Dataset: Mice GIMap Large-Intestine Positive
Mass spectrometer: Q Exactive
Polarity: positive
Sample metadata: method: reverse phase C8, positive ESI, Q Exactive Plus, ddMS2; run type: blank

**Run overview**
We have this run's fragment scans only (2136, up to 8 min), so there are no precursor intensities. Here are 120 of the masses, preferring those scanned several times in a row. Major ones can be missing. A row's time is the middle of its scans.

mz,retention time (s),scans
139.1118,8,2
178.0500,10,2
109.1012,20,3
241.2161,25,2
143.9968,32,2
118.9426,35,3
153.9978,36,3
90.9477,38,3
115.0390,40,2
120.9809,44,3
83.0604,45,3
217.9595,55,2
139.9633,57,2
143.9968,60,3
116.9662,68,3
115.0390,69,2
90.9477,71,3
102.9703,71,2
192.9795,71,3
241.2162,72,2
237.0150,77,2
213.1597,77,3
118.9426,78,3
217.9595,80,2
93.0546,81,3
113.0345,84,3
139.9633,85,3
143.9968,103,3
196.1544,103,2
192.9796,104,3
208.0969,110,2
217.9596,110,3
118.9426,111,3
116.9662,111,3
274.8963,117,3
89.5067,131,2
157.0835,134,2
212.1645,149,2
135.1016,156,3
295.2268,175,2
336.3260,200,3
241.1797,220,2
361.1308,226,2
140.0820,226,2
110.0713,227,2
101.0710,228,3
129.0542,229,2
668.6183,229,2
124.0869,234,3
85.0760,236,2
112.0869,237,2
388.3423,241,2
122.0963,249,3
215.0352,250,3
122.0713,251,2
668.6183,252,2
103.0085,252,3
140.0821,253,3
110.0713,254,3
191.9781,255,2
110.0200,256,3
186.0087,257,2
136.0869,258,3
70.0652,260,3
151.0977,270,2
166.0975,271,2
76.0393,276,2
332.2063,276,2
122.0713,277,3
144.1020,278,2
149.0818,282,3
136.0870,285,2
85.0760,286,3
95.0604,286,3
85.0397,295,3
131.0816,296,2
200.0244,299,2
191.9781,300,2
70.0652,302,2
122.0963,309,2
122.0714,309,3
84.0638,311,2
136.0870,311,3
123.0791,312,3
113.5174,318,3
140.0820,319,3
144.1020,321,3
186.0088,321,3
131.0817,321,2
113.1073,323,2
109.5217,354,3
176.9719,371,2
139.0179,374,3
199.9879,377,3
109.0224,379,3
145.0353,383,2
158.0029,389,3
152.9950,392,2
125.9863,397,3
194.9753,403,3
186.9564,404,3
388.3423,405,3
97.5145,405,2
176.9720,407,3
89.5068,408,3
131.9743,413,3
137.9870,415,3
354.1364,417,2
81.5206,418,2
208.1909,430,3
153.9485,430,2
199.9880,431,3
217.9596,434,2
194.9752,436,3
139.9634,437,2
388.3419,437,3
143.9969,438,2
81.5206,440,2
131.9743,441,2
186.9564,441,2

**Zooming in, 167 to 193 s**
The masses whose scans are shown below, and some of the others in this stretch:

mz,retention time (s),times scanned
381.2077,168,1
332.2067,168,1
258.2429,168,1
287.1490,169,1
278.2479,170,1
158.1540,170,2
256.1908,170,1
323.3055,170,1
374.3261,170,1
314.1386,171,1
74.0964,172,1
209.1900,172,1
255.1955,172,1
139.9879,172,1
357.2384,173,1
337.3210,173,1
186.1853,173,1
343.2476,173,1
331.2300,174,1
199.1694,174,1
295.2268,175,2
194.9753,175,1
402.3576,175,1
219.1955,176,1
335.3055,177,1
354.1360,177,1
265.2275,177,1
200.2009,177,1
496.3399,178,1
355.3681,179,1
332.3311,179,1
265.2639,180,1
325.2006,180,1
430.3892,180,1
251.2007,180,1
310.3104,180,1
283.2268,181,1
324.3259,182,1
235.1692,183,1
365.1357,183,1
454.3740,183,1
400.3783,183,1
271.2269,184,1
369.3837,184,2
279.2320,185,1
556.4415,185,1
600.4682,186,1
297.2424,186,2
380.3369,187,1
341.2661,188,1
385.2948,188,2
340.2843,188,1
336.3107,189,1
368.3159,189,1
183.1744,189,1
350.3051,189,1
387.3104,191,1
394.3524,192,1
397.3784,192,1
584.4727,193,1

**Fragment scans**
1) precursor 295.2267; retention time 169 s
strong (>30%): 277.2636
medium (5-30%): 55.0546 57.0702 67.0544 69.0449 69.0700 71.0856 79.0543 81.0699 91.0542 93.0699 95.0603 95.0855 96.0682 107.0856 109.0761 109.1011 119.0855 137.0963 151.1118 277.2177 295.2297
C18H31O3+; most likely C18H30O3 as [M+H]+. No structure assigned.

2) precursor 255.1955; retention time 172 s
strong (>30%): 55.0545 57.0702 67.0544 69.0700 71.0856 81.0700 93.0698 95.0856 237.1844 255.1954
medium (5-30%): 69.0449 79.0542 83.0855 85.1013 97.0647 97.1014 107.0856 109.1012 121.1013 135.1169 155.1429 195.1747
Composition C15H27O3+; not identified further.
Structure candidates for C15H28O4 [M+H-H2O]+, most likely first: 0.12 CCCCCCCCCC(=O)CCC(O)CC(=O)O (in silico) | 0.03 5-[(1S)-1,5-dihydroxyundecyl]oxolan-2-one, CCCCCCC(O)CCCC(O)C1CCC(=O)O1 | 0.85 something else
Annotated peaks: 255.1954 precursor | 237.1844 C15H25O2+ | 195.1747 C13H23O+ | 155.1429 C10H19O+ | 135.1169 C10H15+ | 121.1013 C9H13+ | 109.1012 C8H13+ | 107.0856 C8H11+ | 97.1014 C7H13+ | 97.0647 C6H9O+ | 95.0856 C7H11+ | 93.0698 C7H9+ | 85.1013 C6H13+ | 83.0855 C6H11+ | 81.0700 C6H9+ | 79.0542 C6H7+ | 71.0856 C5H11+ | 69.0700 C5H9+ | 67.0544 C5H7+ | 57.0702 C4H9+ | 55.0545 C4H7+

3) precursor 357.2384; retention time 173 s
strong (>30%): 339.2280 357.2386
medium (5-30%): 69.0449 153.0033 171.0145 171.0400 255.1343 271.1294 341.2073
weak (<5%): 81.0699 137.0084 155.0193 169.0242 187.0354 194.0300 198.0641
Formula C18H32N2O5 ([M+H]+), rings plus double bonds: 4. No structure assigned.
Annotated peaks: 357.2386 precursor | 341.2073 C17H29N2O5+ | 339.2280 C18H31N2O4+ | 271.1294 C12H19N2O5+ | 255.1343 C12H19N2O4+ | 171.0400 C6H7N2O4+ | 69.0449 C3H5N2+

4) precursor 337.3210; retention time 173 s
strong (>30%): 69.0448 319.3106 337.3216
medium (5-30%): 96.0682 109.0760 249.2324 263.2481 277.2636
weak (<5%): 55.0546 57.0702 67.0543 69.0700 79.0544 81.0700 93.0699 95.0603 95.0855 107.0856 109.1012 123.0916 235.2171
Best ion formula, uncertain: C21H41N2O+.
Annotated peaks: 337.3216 precursor | 319.3106 C21H39N2+ | 277.2636 C18H33N2+ | 263.2481 C17H31N2+ | 249.2324 C16H29N2+ | 235.2171 C15H27N2+ | 109.0760 C6H9N2+ | 95.0603 C5H7N2+ | 81.0700 C6H9+ | 69.0700 C5H9+ | 69.0448 C3H5N2+

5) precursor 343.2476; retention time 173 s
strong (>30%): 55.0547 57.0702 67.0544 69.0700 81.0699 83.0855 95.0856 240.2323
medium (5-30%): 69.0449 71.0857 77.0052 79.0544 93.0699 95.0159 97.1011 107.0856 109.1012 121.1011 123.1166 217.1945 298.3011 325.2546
C19H35O5+; most likely C19H34O5 as [M+H]+. No structure assigned.
Annotated peaks: 217.1945 C16H25+ | 123.1166 C9H15+ | 121.1011 C9H13+ | 109.1012 C8H13+ | 107.0856 C8H11+ | 97.1011 C7H13+ | 95.0856 C7H11+ | 93.0699 C7H9+ | 83.0855 C6H11+ | 81.0699 C6H9+ | 79.0544 C6H7+ | 71.0857 C5H11+ | 69.0700 C5H9+ | 67.0544 C5H7+ | 57.0702 C4H9+ | 55.0547 C4H7+

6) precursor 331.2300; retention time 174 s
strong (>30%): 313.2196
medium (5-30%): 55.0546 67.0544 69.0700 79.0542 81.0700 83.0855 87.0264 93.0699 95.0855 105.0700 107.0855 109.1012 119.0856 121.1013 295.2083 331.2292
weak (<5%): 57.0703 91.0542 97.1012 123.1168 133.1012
C18H35O3S+; most likely C18H34O3S as [M+H]+. No structure assigned.
Structure candidates for C18H34O3S [M+H]+, most likely first: 0.07 O=C(O)CCCCCCCC1CCC(CCCCCCO)S1 (in silico) | 0.04 8-[3-[(2R)-2-hydroxyoctyl]thiiran-2-yl]octanoic acid, CCCCCCC(O)CC1SC1CCCCCCCC(=O)O | 0.89 something else
Annotated peaks: 331.2292 precursor | 313.2196 C18H33O2S+ | 295.2083 C18H31OS+ | 123.1168 C9H15+ | 121.1013 C9H13+ | 119.0856 C9H11+ | 109.1012 C8H13+ | 107.0855 C8H11+ | 105.0700 C8H9+ | 97.1012 C7H13+ | 95.0855 C7H11+ | 93.0699 C7H9+ | 91.0542 C7H7+ | 87.0264 C4H7S+ | 83.0855 C6H11+ | 81.0700 C6H9+ | 79.0542 C6H7+ | 69.0700 C5H9+ | 67.0544 C5H7+ | 57.0703 C4H9+ | 55.0546 C4H7+

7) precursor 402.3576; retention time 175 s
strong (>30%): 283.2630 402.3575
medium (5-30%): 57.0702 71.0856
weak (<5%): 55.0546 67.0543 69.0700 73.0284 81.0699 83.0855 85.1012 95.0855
Composition C23H48NO4+; not identified further.
Annotated peaks: 402.3575 precursor | 283.2630 C18H35O2+ | 71.0856 C5H11+ | 57.0702 C4H9+

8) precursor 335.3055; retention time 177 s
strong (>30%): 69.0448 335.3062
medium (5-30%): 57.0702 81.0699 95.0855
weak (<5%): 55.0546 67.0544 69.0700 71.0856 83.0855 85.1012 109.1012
Composition C21H39N2O+; not identified further.
Annotated peaks: 335.3062 precursor | 95.0855 C7H11+ | 81.0699 C6H9+ | 71.0856 C5H11+ | 69.0448 C3H5N2+ | 67.0544 C5H7+ | 57.0702 C4H9+

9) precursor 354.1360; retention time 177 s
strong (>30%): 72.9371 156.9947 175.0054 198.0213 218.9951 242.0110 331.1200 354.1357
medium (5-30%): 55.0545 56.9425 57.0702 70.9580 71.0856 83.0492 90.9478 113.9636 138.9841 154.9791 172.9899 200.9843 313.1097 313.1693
Likely iron adduct ion: FeC16H28NO4+.

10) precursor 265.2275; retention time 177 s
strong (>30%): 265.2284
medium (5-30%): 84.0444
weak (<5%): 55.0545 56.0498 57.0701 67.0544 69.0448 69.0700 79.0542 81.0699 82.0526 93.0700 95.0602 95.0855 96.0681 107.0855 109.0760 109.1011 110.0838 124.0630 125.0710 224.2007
Best ion formula, uncertain: C16H29N2O+.
Annotated peaks: 265.2284 precursor | 224.2007 C14H26NO+ | 125.0710 C6H9N2O+ | 109.0760 C6H9N2+ | 95.0855 C7H11+ | 95.0602 C5H7N2+ | 93.0700 C7H9+ | 84.0444 C4H6NO+ | 81.0699 C6H9+ | 69.0700 C5H9+ | 69.0448 C3H5N2+ | 67.0544 C5H7+ | 56.0498 C3H6N+ | 55.0545 C4H7+

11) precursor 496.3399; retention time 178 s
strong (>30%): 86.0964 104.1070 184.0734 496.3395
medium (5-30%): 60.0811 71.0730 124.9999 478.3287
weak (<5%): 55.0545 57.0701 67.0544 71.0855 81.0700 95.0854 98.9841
LPC 16:0, C24H50NO7P, [M+H]+; lysophosphatidylcholine by its class-specific fragments.
Annotated peaks: 496.3395 precursor | 478.3287 C24H49NO6P+ | 184.0734 C5H15NO4P+ | 124.9999 C2H6O4P+ | 104.1070 C5H14NO+ | 86.0964 C5H12N+ | 60.0811 C3H10N+

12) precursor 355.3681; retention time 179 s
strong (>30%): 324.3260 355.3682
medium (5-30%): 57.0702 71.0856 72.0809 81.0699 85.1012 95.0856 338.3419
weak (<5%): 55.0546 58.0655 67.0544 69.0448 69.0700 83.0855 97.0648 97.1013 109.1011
C22H47N2O+; most likely C22H46N2O as [M+H]+. No structure assigned.
Structure candidates for C22H46N2O [M+H]+, most likely first: 0.16 N-[3-(methylamino)propyl]octadecanamide, CCCCCCCCCCCCCCCCCC(=O)NCCCNC | 0.84 something else
Annotated peaks: 355.3682 precursor | 338.3419 C22H44NO+ | 324.3260 C21H42NO+ | 97.0648 C6H9O+ | 95.0856 C7H11+ | 85.1012 C6H13+ | 81.0699 C6H9+ | 72.0809 C4H10N+ | 71.0856 C5H11+ | 69.0700 C5H9+ | 67.0544 C5H7+ | 58.0655 C3H8N+ | 57.0702 C4H9+

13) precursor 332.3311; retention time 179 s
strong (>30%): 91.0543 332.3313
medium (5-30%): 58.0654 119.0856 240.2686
Composition C23H42N+; not identified further. Likely class: Benzene and substituted derivatives.
Annotated peaks: 332.3313 precursor | 240.2686 C16H34N+ | 119.0856 C9H11+ | 91.0543 C7H7+ | 58.0654 C3H8N+

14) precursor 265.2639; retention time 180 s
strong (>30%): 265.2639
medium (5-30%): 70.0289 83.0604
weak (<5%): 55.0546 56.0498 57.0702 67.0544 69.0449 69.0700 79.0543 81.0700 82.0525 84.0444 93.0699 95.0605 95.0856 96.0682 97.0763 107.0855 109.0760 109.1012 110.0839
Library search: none. No confident formula. Fragments with one fitting formula: 109.1012 C8H13+, 109.0760 C6H9N2+, 107.0855 C8H11+, 97.0763 C5H9N2+, 95.0856 C7H11+, 95.0605 C5H7N2+, 93.0699 C7H9+, 83.0604 C4H7N2+, 81.0700 C6H9+, 79.0543 C6H7+, 69.0700 C5H9+, 69.0449 C3H5N2+, 67.0544 C5H7+, 57.0702 C4H9+, 56.0498 C3H6N+, 55.0546 C4H7+.

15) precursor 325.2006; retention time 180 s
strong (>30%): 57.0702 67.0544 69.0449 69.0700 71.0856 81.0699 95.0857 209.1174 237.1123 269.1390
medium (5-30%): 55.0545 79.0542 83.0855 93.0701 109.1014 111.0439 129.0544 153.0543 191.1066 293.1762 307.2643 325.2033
Best ion formula, uncertain: C18H29O5+.
Annotated peaks: 325.2033 precursor | 269.1390 C14H21O5+ | 237.1123 C13H17O4+ | 209.1174 C12H17O3+ | 191.1066 C12H15O2+ | 153.0543 C8H9O3+ | 129.0544 C6H9O3+ | 111.0439 C6H7O2+ | 109.1014 C8H13+ | 95.0857 C7H11+ | 93.0701 C7H9+ | 83.0855 C6H11+ | 81.0699 C6H9+ | 79.0542 C6H7+ | 71.0856 C5H11+ | 69.0700 C5H9+ | 67.0544 C5H7+ | 57.0702 C4H9+ | 55.0545 C4H7+

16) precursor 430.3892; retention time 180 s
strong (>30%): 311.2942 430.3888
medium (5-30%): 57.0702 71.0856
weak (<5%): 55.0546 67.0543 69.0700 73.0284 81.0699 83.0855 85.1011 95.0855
Composition C25H52NO4+; not identified further.
Annotated peaks: 430.3888 precursor | 311.2942 C20H39O2+ | 95.0855 C7H11+ | 71.0856 C5H11+ | 57.0702 C4H9+

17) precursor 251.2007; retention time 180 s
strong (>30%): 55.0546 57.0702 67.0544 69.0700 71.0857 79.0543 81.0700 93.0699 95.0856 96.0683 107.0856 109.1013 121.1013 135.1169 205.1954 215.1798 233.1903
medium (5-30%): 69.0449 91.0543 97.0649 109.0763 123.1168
Composition C16H27O2+; not identified further.
Annotated peaks: 233.1903 C16H25O+ | 215.1798 C16H23+ | 205.1954 C15H25+ | 135.1169 C10H15+ | 123.1168 C9H15+ | 121.1013 C9H13+ | 109.1013 C8H13+ | 107.0856 C8H11+ | 97.0649 C6H9O+ | 95.0856 C7H11+ | 93.0699 C7H9+ | 91.0543 C7H7+ | 81.0700 C6H9+ | 79.0543 C6H7+ | 71.0857 C5H11+ | 69.0700 C5H9+ | 67.0544 C5H7+ | 57.0702 C4H9+ | 55.0546 C4H7+

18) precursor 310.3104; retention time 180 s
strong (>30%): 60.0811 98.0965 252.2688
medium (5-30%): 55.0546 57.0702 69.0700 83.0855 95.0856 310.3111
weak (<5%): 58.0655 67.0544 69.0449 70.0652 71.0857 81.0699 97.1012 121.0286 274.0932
Best ion formula, uncertain: C20H40NO+.
Annotated peaks: 310.3111 precursor | 252.2688 C17H34N+ | 98.0965 C6H12N+ | 95.0856 C7H11+ | 83.0855 C6H11+ | 81.0699 C6H9+ | 69.0700 C5H9+ | 67.0544 C5H7+ | 60.0811 C3H10N+ | 58.0655 C3H8N+ | 57.0702 C4H9+ | 55.0546 C4H7+

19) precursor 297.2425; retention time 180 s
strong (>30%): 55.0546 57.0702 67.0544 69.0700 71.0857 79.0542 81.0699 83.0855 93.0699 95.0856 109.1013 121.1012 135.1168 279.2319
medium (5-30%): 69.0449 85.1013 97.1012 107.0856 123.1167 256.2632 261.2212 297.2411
Composition C18H33O3+; not identified further.
Annotated peaks: 297.2411 precursor | 279.2319 C18H31O2+ | 261.2212 C18H29O+ | 135.1168 C10H15+ | 123.1167 C9H15+ | 121.1012 C9H13+ | 109.1013 C8H13+ | 107.0856 C8H11+ | 97.1012 C7H13+ | 95.0856 C7H11+ | 93.0699 C7H9+ | 85.1013 C6H13+ | 83.0855 C6H11+ | 81.0699 C6H9+ | 79.0542 C6H7+ | 71.0857 C5H11+ | 69.0700 C5H9+ | 67.0544 C5H7+ | 57.0702 C4H9+ | 55.0546 C4H7+

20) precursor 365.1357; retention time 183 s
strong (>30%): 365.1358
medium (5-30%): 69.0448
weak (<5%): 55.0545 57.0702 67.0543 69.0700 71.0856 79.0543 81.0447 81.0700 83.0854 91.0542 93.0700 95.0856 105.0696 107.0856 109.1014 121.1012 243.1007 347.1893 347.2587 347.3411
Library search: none. Ranked ion formulas (unconfirmed): C18H17N6O3+, score 0.26. Fragments with one fitting formula: 121.1012 C9H13+, 109.1014 C8H13+, 107.0856 C8H11+, 105.0696 C8H9+, 95.0856 C7H11+, 93.0700 C7H9+, 91.0542 C7H7+, 83.0854 C6H11+, 81.0700 C6H9+, 81.0447 C4H5N2+, 79.0543 C6H7+, 71.0856 C5H11+, 69.0700 C5H9+, 69.0448 C3H5N2+, 67.0543 C5H7+, 57.0702 C4H9+, 55.0545 C4H7+.

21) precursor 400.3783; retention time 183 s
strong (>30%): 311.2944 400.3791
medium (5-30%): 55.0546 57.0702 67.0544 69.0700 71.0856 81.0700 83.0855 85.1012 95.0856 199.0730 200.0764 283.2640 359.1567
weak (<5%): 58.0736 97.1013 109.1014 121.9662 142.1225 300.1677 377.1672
C24H50NO3+; most likely C24H50NO3 as [M]+. No structure assigned.
Structure candidates for C24H50NO3 [M]+, most likely first: 0.49 2-hydroxyethyl-dimethyl-(2-octadecanoyloxyethyl)azanium, CCCCCCCCCCCCCCCCCC(=O)OCC[N+](C)(C)CCO | 0.51 something else
Annotated peaks: 400.3791 precursor | 311.2944 C20H39O2+ | 283.2640 C18H35O2+ | 95.0856 C7H11+ | 85.1012 C6H13+ | 83.0855 C6H11+ | 81.0700 C6H9+ | 71.0856 C5H11+ | 69.0700 C5H9+ | 67.0544 C5H7+ | 57.0702 C4H9+ | 55.0546 C4H7+

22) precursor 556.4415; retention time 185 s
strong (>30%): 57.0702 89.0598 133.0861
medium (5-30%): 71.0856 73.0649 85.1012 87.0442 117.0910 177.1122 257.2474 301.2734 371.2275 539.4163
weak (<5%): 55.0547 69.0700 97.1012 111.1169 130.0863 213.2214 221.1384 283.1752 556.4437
[M+NH4]+ of C28H58O9; probably Octaethylene glycol monododecyl ether, CCCCCCCCCCCCOCCOCCOCCOCCOCCOCCOCCOCCO or a near isomer. Likely class: Organooxygen compounds.
Annotated peaks: 556.4437 precursor | 539.4163 C28H59O9+ | 371.2275 C16H35O9+ | 301.2734 C18H37O3+ | 257.2474 C16H33O2+ | 221.1384 C10H21O5+ | 177.1122 C8H17O4+ | 133.0861 C6H13O3+ | 117.0910 C6H13O2+ | 89.0598 C4H9O2+ | 87.0442 C4H7O2+ | 85.1012 C6H13+ | 73.0649 C4H9O+ | 71.0856 C5H11+ | 57.0702 C4H9+

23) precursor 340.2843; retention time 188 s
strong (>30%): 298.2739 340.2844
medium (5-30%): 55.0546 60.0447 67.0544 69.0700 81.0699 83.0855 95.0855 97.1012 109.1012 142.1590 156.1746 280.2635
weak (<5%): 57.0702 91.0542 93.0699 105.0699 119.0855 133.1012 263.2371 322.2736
C20H38NO3+; most likely C20H37NO3 as [M+H]+. No structure assigned. Likely class: Fatty Acyls.
Annotated peaks: 340.2844 precursor | 322.2736 C20H36NO2+ | 298.2739 C18H36NO2+ | 280.2635 C18H34NO+ | 263.2371 C18H31O+ | 156.1746 C10H22N+ | 142.1590 C9H20N+ | 133.1012 C10H13+ | 119.0855 C9H11+ | 109.1012 C8H13+ | 105.0699 C8H9+ | 97.1012 C7H13+ | 95.0855 C7H11+ | 93.0699 C7H9+ | 91.0542 C7H7+ | 83.0855 C6H11+ | 81.0699 C6H9+ | 69.0700 C5H9+ | 67.0544 C5H7+ | 60.0447 C2H6NO+ | 57.0702 C4H9+ | 55.0546 C4H7+

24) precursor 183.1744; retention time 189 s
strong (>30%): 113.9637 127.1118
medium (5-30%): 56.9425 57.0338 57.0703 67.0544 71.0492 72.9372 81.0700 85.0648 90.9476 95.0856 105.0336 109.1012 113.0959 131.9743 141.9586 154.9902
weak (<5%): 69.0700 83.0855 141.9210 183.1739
C12H23O+; most likely C12H22O as [M+H]+. No structure assigned.
Annotated peaks: 183.1739 precursor | 127.1118 C8H15O+ | 113.0959 C7H13O+ | 109.1012 C8H13+ | 95.0856 C7H11+ | 85.0648 C5H9O+ | 83.0855 C6H11+ | 81.0700 C6H9+ | 71.0492 C4H7O+ | 69.0700 C5H9+ | 67.0544 C5H7+ | 57.0703 C4H9+ | 57.0338 C3H5O+

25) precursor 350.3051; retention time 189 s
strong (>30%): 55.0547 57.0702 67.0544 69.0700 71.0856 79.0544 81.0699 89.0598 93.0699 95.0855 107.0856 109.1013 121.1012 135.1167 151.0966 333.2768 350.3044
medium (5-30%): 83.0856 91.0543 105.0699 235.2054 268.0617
Composition C22H40NO2+; not identified further.
Annotated peaks: 350.3044 precursor | 235.2054 C16H27O+ | 135.1167 C10H15+ | 121.1012 C9H13+ | 109.1013 C8H13+ | 107.0856 C8H11+ | 105.0699 C8H9+ | 95.0855 C7H11+ | 93.0699 C7H9+ | 91.0543 C7H7+ | 83.0856 C6H11+ | 81.0699 C6H9+ | 79.0544 C6H7+ | 71.0856 C5H11+ | 69.0700 C5H9+ | 67.0544 C5H7+ | 57.0702 C4H9+ | 55.0547 C4H7+

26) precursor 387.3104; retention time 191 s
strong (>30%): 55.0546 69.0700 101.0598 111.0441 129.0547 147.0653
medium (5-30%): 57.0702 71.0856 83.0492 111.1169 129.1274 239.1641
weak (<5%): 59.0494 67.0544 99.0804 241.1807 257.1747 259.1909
C22H43O5+; most likely C22H42O5 as [M+H]+. No structure assigned.
Annotated peaks: 147.0653 C6H11O4+ | 129.1274 C8H17O+ | 129.0547 C6H9O3+ | 111.1169 C8H15+ | 111.0441 C6H7O2+ | 101.0598 C5H9O2+ | 83.0492 C5H7O+ | 71.0856 C5H11+ | 69.0700 C5H9+ | 59.0494 C3H7O+ | 57.0702 C4H9+ | 55.0546 C4H7+

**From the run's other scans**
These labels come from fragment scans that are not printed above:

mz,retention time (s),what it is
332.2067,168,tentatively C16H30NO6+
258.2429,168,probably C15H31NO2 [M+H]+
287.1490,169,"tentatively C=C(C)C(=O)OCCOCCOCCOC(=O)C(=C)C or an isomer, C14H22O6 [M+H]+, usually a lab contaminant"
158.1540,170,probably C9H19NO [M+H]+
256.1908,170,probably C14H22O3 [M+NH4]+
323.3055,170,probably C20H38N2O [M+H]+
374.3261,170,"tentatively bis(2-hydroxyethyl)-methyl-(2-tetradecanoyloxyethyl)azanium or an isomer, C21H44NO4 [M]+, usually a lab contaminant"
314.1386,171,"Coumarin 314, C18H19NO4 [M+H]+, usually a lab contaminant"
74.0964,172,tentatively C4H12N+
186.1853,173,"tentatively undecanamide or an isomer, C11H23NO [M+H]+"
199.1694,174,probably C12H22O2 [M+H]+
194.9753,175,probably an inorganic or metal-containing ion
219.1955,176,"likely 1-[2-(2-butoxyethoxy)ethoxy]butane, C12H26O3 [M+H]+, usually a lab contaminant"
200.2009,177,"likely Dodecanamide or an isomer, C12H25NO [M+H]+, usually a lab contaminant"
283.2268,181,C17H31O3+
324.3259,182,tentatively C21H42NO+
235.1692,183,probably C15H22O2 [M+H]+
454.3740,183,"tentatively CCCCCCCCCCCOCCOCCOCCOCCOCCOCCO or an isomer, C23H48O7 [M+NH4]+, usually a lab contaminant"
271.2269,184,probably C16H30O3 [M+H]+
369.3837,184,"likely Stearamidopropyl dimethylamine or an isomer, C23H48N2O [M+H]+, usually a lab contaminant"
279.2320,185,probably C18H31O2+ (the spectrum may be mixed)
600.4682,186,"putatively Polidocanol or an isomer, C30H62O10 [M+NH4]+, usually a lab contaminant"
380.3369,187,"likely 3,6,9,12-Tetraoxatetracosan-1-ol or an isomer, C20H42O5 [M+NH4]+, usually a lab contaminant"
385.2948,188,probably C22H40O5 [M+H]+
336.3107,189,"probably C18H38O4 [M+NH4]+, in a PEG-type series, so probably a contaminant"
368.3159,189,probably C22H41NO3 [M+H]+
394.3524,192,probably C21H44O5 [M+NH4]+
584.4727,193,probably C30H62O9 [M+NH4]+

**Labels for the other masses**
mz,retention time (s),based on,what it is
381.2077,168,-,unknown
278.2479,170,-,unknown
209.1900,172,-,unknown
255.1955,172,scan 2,C15H27O3+
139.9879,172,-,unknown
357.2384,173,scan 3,probably C18H32N2O5 [M+H]+
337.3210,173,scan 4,tentatively C21H41N2O+
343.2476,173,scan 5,probably C19H34O5 [M+H]+
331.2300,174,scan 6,probably C18H34O3S [M+H]+
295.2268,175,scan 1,probably C18H30O3 [M+H]+
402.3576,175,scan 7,C23H48NO4+
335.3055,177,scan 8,C21H39N2O+
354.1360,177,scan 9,probably an iron adduct ion
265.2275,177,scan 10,tentatively C16H29N2O+
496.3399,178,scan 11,"LPC 16:0, C24H50NO7P [M+H]+"
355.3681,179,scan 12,probably C22H46N2O [M+H]+
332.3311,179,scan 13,C23H42N+
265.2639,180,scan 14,unknown
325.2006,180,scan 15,tentatively C18H29O5+
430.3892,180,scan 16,C25H52NO4+
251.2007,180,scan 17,C16H27O2+
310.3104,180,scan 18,tentatively C20H40NO+
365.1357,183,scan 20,unknown
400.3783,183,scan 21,probably C24H50NO3 [M]+
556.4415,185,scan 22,"likely Octaethylene glycol monododecyl ether or an isomer, C28H58O9 [M+NH4]+, usually a lab contaminant"
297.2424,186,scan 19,C18H33O3+
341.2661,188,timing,"probably [M+Na]+ of the molecule that gives 336.3107 (C18H38O4), in a PEG-type series, so probably a contaminant"
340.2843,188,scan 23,probably C20H37NO3 [M+H]+
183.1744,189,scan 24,probably C12H22O [M+H]+
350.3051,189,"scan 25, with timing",probably [M+H-H2O]+ of the molecule that gives 368.3159 (C22H41NO3)
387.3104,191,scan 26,probably C22H42O5 [M+H]+
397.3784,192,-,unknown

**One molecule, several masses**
- At 189 s, 2 masses probably come from one molecule, C18H38O4, in a PEG-type series, so probably a contaminant: 336.3107 [M+NH4]+ and 341.2661 [M+Na]+.
- At 189 s, 2 masses probably come from one molecule, C22H41NO3: 368.3159 [M+H]+ and 350.3051 [M+H-H2O]+.